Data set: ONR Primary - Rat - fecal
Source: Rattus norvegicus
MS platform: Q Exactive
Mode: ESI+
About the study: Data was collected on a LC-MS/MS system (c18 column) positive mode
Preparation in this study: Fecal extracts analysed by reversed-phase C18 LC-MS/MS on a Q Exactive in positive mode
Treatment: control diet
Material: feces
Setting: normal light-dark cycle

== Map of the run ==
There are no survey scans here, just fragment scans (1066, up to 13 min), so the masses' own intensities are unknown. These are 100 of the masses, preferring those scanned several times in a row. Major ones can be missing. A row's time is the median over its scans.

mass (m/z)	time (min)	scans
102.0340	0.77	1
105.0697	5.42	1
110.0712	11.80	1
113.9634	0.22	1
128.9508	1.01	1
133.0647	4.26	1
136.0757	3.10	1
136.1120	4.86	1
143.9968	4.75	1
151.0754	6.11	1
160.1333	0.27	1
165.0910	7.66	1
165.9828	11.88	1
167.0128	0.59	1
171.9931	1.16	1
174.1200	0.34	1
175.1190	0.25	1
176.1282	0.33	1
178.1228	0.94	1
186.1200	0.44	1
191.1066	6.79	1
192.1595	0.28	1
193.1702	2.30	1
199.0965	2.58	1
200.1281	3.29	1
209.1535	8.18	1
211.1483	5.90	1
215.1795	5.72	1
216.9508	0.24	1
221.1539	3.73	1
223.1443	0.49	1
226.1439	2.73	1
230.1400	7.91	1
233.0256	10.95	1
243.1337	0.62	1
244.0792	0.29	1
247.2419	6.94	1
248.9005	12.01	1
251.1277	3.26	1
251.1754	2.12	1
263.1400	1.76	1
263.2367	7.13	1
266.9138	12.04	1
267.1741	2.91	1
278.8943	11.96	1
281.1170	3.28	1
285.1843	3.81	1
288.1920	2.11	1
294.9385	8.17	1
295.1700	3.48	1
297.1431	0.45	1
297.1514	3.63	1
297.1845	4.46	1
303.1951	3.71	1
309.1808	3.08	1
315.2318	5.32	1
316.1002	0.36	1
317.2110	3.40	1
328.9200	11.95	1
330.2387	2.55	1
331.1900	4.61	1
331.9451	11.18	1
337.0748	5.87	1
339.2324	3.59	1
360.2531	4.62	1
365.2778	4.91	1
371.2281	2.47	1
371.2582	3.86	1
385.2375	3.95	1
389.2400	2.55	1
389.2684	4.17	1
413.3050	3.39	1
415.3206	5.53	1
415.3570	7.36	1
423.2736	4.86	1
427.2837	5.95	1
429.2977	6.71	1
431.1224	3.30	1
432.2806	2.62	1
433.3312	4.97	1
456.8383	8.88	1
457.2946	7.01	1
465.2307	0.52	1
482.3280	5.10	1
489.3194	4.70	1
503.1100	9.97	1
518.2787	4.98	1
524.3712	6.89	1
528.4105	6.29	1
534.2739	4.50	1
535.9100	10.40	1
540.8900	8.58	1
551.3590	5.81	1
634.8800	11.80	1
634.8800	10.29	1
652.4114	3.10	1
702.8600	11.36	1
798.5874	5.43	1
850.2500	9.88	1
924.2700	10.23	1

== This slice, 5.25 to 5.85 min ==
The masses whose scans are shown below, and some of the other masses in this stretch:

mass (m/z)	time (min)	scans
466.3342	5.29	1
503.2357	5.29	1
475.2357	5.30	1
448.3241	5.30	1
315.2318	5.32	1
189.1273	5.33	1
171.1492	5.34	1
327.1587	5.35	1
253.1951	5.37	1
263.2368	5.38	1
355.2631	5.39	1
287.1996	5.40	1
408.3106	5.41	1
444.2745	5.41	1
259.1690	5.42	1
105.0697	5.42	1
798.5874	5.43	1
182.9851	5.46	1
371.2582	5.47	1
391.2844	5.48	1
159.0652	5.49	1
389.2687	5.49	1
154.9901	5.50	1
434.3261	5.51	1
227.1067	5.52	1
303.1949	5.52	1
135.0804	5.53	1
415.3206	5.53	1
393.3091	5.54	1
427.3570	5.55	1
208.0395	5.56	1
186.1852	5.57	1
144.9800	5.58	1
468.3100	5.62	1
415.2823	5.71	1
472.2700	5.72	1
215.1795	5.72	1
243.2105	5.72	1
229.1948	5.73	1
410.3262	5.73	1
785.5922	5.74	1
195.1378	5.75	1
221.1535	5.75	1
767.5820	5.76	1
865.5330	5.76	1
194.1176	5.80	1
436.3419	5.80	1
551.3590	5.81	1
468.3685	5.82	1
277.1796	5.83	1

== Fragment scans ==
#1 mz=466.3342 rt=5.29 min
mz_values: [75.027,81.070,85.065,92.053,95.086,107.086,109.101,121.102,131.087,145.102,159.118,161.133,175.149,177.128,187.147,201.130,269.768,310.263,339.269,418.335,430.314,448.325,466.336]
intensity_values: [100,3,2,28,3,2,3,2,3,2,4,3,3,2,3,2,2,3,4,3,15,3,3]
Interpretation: [M+H]+ of C27H47NO3S; a weak lead is CSCCNC(=O)CCC(C)C1CCC2C3C(O)CC4CC(O)CCC4(C)C3CCC12C or something close to it. Confidence 0.51. Likely class: Steroids and steroid derivatives.
Structure candidates for C27H47NO3S [M+H]+, most likely first: 20% CSCCNC(=O)CCC(C)C1CCC2C3C(O)CC4CC(O)CCC4(C)C3CCC12C; 8% CSCCNC(=O)CCC(C)C1CCC2C3CCC4CC(O)CCC4(C)C3CC(O)C12C; 5% CSCCNC(=O)CCC(C)C1CCC2C3CC(O)C4CC(O)CCC4(C)C3CCC12C (in silico); 67% something else

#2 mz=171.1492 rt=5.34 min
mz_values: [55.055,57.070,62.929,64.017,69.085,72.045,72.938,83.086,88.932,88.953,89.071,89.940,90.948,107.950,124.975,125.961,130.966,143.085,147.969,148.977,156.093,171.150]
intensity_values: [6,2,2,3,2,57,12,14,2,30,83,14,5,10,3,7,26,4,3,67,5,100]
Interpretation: Composition C9H19N2O+; not identified further.

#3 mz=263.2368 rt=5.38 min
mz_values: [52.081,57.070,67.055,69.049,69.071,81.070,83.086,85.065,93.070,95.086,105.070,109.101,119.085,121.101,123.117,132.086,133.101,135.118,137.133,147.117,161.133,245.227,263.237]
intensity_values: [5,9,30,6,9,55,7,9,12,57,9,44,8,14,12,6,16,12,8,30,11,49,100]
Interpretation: Composition C18H31O+; not identified further. Confidence 1.00. Likely class: Fatty Acyls.

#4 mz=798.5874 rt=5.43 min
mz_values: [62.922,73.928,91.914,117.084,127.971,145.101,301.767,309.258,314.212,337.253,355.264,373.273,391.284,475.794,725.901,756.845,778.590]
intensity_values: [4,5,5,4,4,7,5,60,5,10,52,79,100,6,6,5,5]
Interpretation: [2M+NH4]+ of C24H38O4; probably 12-Ketolithocholic acid, CC(CCC(=O)O)C1CCC2C3CCC4CC(O)CCC4(C)C3CC(=O)C12C or a near isomer. Another ion of the same compound would help confirm this. Confidence 0.76.

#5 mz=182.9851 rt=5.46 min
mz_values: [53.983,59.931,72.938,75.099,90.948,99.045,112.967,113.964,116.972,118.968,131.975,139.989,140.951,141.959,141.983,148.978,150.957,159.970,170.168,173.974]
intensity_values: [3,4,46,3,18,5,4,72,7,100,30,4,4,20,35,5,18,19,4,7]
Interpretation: Likely inorganic or metal-containing ion. Confidence 0.80.

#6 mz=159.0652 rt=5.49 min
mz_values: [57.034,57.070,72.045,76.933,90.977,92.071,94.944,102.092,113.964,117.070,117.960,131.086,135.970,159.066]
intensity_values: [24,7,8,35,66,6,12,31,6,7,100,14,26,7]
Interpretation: Ion formula probably C7H11O4+.

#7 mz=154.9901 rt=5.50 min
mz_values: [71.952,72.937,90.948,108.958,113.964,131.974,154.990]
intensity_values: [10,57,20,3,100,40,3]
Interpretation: Likely inorganic or metal-containing ion. Confidence 0.80.

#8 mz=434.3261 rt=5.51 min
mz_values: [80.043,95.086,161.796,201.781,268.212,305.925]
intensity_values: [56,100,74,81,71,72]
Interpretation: Ion formula probably C26H44NO4+.

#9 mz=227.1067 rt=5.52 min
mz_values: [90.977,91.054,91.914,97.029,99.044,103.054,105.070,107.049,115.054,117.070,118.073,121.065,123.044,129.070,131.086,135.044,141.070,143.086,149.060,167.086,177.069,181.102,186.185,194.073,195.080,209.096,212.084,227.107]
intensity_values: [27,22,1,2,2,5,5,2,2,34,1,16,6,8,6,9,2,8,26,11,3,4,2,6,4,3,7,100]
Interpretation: [M+H]+ of C15H14O2; best candidate, uncertain: Pinosylvin methyl ether, COc1cc(O)cc(C=Cc2ccccc2)c1. Confidence 0.64.
Structure candidates for C15H14O2 [M+H]+, most likely first: 64% Pinosylvin methyl ether, COc1cc(O)cc(C=Cc2ccccc2)c1; 4% C=C1C(OC)=CC(=O)C1C=Cc1ccccc1; 3% 5-methoxy-2-[(E)-2-phenylethenyl]phenol, COc1ccc(C=Cc2ccccc2)c(O)c1; 29% something else

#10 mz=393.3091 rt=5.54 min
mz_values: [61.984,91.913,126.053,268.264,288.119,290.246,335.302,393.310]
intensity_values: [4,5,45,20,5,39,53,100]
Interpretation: Ion formula probably C21H42N2NaO3+. Confidence 0.79. Likely class: Carboxylic acids and derivatives.

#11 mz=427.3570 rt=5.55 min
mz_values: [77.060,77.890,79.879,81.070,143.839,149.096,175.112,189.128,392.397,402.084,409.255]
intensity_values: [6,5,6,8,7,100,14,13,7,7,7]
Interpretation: Ion C29H47O2+, likely [M+H]+ of C29H46O2; structure open. Confidence 0.81. Likely class: Prenol lipids.
Structure candidates for C29H46O2 [M+H]+, most likely first: 14% CC(C)=CCCC(C)=CCCC(C)CCCC1(C)CCc2c(C)c(O)c(C)c(C)c2O1; 9% CC(=CCCC1(C)CCc2c(C)cc(C)c(C)c2O1)CCC=C(C)CCCC(C)CO (in silico); 77% something else

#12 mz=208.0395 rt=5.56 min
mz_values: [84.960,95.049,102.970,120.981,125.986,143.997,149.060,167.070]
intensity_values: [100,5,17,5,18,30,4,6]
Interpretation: Likely inorganic or metal-containing ion. Confidence 0.80.

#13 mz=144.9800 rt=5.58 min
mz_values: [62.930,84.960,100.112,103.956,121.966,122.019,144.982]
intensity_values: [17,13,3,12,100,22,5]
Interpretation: Likely inorganic or metal-containing ion. Confidence 0.80.

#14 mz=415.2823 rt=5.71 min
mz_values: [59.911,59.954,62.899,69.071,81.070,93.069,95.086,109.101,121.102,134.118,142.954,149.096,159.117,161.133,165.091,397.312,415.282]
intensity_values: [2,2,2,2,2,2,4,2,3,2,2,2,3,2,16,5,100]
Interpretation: Ion formula probably C24H40NaO4+. Confidence 0.89.
Structure candidates for C24H40O4 [M+Na]+, most likely first: 7% Isodeoxycholic acid, CC(CCC(=O)O)C1CCC2C3C(O)CC4CCCCC4(C)C3CC(O)C12C; 6% CC(CCC(=O)O)C1CCC2C3CCC4CC(O)CCC4(C)C3C(O)CC12C; 6% CC(CCC(=O)O)C1CCC2C3CCC4(O)CC(O)CCC4(C)C3CCC12C; 4% CC(CCC(=O)O)C1CC(O)C2C3CCC4CC(O)CCC4(C)C3CCC12C; 4% 1beta,3alpha-Dihydroxy-5beta-cholan-24-oic Acid, CC(CCC(=O)O)C1CCC2C3CCC4CC(O)CC(O)C4(C)C3CCC12C; 73% something else

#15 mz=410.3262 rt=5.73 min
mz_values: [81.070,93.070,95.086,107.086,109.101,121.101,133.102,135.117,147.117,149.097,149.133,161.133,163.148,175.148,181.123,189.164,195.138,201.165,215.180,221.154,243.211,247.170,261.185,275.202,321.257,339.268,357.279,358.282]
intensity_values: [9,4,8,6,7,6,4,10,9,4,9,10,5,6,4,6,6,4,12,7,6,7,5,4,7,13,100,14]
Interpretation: [M+NH4]+, C24H40O4, CC(CCC(=O)O)C1CCC2C3CCC4CC(O)CCC4(C)C3CC(O)C12C, Deoxycholic acid [level 2] Could also be ChenoDeoxyCholic acid (CC(CCC(=O)O)C1CCC2C3C(O)CC4CC(O)CCC4(C)C3CCC12C).

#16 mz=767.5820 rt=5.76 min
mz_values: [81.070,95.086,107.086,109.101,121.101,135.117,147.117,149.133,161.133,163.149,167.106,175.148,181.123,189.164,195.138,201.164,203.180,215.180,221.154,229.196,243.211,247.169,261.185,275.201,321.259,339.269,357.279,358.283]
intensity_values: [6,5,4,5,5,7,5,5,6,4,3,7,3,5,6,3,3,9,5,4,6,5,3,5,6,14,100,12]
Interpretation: [M+H]+ of C48H78O7; a weak lead is CC(CCC(=O)OC1CCC2(C)C(CCC3C2CC(O)C2(C)C(C(C)CCC(=O)O)CCC32)C1)C1CCC2C3CCC4CC(O)CCC4(C)C3CC(O)C12C or something close to it. Confidence 0.51. Likely class: Steroids and steroid derivatives.

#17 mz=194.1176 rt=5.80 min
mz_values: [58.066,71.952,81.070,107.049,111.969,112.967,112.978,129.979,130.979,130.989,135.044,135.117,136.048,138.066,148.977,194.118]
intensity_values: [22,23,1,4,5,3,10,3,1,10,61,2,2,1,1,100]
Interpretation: Ion C11H16NO2+, likely [M]+ of C11H16NO2; structure open. Confidence 0.81.
Structure candidates for C11H16NO2 [M]+, most likely first: 48% (4-carboxyphenyl)methyl-trimethylazanium, C[N+](C)(C)Cc1ccc(C(=O)O)cc1; 3% (3-carboxyphenyl)methyl-trimethylazanium, C[N+](C)(C)Cc1cccc(C(=O)O)c1; 49% something else

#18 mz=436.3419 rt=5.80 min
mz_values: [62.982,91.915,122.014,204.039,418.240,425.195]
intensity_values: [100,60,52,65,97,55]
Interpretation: Ion formula probably C26H46NO4+.

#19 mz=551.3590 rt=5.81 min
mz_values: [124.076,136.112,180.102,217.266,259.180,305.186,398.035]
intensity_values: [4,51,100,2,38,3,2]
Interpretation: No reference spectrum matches. Tentative formulas, best first: C32H47N4O4+, score 0.15. Fragments with one fitting formula: 136.112 C9H14N+.

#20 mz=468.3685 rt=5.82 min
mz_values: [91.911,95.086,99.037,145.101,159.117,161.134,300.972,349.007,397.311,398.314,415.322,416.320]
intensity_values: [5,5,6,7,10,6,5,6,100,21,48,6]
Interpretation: [M+NH4]+ of C27H46O5; probably trihydroxycholestanoic acid, CC(CCCC(C)C1CCC2C3C(O)CC4CC(O)CCC4(C)C3CC(O)C12C)C(=O)O or a near isomer. Confidence 0.78. Likely class: Steroids and steroid derivatives.
Structure candidates for C27H46O5 [M+NH4]+, most likely first: 44% trihydroxycholestanoic acid, CC(CCCC(C)C1CCC2C3C(O)CC4CC(O)CCC4(C)C3CC(O)C12C)C(=O)O; 9% CCC1C(O)C2C(CC(O)C3(C)C(C(C)CC(C)C(=O)O)CCC23)C2(C)CCC(O)CC12; 6% 3alpha,7alpha,24-trihydroxy-5beta-cholestan-26-oic acid, CC(CCC(O)C(C)C(=O)O)C1CCC2C3C(O)CC4CC(O)CCC4(C)C3CCC12C; 5% 1beta,3alpha,7alpha-trihydroxy-5beta-cholestan-26-oic acid, CC(CCCC(C)C1CCC2C3C(O)CC4CC(O)CC(O)C4(C)C3CCC12C)C(=O)O; 5% CCCC1C(O)C2C(CC(O)C3(C)C(C(C)CCC(=O)O)CCC23)C2(C)CCC(O)CC12; 31% something else

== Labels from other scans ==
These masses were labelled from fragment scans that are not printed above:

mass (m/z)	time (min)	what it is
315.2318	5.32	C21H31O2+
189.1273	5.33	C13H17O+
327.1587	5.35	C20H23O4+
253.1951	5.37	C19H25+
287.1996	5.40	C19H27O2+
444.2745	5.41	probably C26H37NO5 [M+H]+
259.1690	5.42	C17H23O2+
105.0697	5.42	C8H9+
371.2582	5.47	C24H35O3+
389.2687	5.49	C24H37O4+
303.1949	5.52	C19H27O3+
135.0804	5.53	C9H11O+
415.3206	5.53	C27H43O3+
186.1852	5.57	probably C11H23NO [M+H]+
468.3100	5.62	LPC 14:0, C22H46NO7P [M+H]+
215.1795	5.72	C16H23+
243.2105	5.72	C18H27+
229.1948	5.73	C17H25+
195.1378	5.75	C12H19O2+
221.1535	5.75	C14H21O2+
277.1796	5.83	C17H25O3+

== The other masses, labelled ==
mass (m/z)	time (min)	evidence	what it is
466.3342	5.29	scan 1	tentatively CSCCNC(=O)CCC(C)C1CCC2C3C(O)CC4CC(O)CCC4(C)C3CCC12C or an isomer, C27H47NO3S [M+H]+
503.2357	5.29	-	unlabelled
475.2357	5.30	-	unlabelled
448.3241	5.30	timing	probably [M+H-H2O]+ of the molecule that gives 466.3342 (C27H47NO3S)
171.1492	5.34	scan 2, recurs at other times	probably C9H19N2O+ (perhaps background, or a peak's tail)
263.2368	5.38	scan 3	C18H31O+
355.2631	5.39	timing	probably [M+H-2H2O]+ of the molecule that gives 798.5874 (likely 12-Ketolithocholic acid or an isomer)
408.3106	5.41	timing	probably [M+NH4]+ of the molecule that gives 798.5874 (likely 12-Ketolithocholic acid or an isomer)
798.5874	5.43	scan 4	likely 12-Ketolithocholic acid or an isomer, C24H38O4 [2M+NH4]+
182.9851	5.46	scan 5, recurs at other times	probably an inorganic or metal-containing ion (perhaps background, or a peak's tail)
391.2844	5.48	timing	probably [M+H]+ of the molecule that gives 798.5874 (likely 12-Ketolithocholic acid or an isomer)
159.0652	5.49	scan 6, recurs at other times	tentatively C7H11O4+ (perhaps background, or a peak's tail)
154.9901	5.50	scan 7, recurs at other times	probably an inorganic or metal-containing ion (perhaps background, or a peak's tail)
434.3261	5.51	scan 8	tentatively C26H44NO4+
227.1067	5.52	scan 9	tentatively Pinosylvin methyl ether, C15H14O2 [M+H]+
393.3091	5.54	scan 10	tentatively C21H42N2NaO3+
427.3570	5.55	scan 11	probably C29H46O2 [M+H]+
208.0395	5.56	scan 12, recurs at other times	probably an inorganic or metal-containing ion (perhaps background, or a peak's tail)
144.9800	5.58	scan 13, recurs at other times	probably an inorganic or metal-containing ion (perhaps background, or a peak's tail)
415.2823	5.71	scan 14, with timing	probably [M+Na]+ of the molecule that gives 410.3262 (putatively Deoxycholic acid or an isomer)
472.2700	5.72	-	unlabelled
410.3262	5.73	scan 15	putatively Deoxycholic acid or an isomer, C24H40O4 [M+NH4]+
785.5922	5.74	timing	probably [2M+H]+ of the molecule that gives 410.3262 (putatively Deoxycholic acid or an isomer)
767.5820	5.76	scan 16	tentatively CC(CCC(=O)OC1CCC2(C)C(CCC3C2CC(O)C2(C)C(C(C)CCC(=O)O)CCC32)C1)C1CCC2C3CCC4CC(O)CCC4(C)C3CC(O)C12C or an isomer, C48H78O7 [M+H]+
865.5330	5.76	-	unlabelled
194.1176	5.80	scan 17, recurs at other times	probably C11H16NO2 [M]+ (perhaps background, or a peak's tail)
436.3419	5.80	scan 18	tentatively C26H46NO4+
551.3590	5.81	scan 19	unlabelled
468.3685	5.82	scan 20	likely trihydroxycholestanoic acid or an isomer, C27H46O5 [M+NH4]+

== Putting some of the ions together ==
- At 5.29 min, 2 masses probably come from one molecule, tentatively CSCCNC(=O)CCC(C)C1CCC2C3C(O)CC4CC(O)CCC4(C)C3CCC12C or an isomer (C27H47NO3S): 466.3342 [M+H]+ and 448.3241 [M+H-H2O]+.
- At 5.43 min, 4 masses probably come from one molecule, likely 12-Ketolithocholic acid or an isomer (C24H38O4): 798.5874 [2M+NH4]+, 391.2844 [M+H]+, 408.3106 [M+NH4]+ and 355.2631 [M+H-2H2O]+.
- At 5.73 min, 3 masses probably come from one molecule, putatively Deoxycholic acid or an isomer (C24H40O4): 410.3262 [M+NH4]+, 415.2823 [M+Na]+ and 785.5922 [2M+H]+.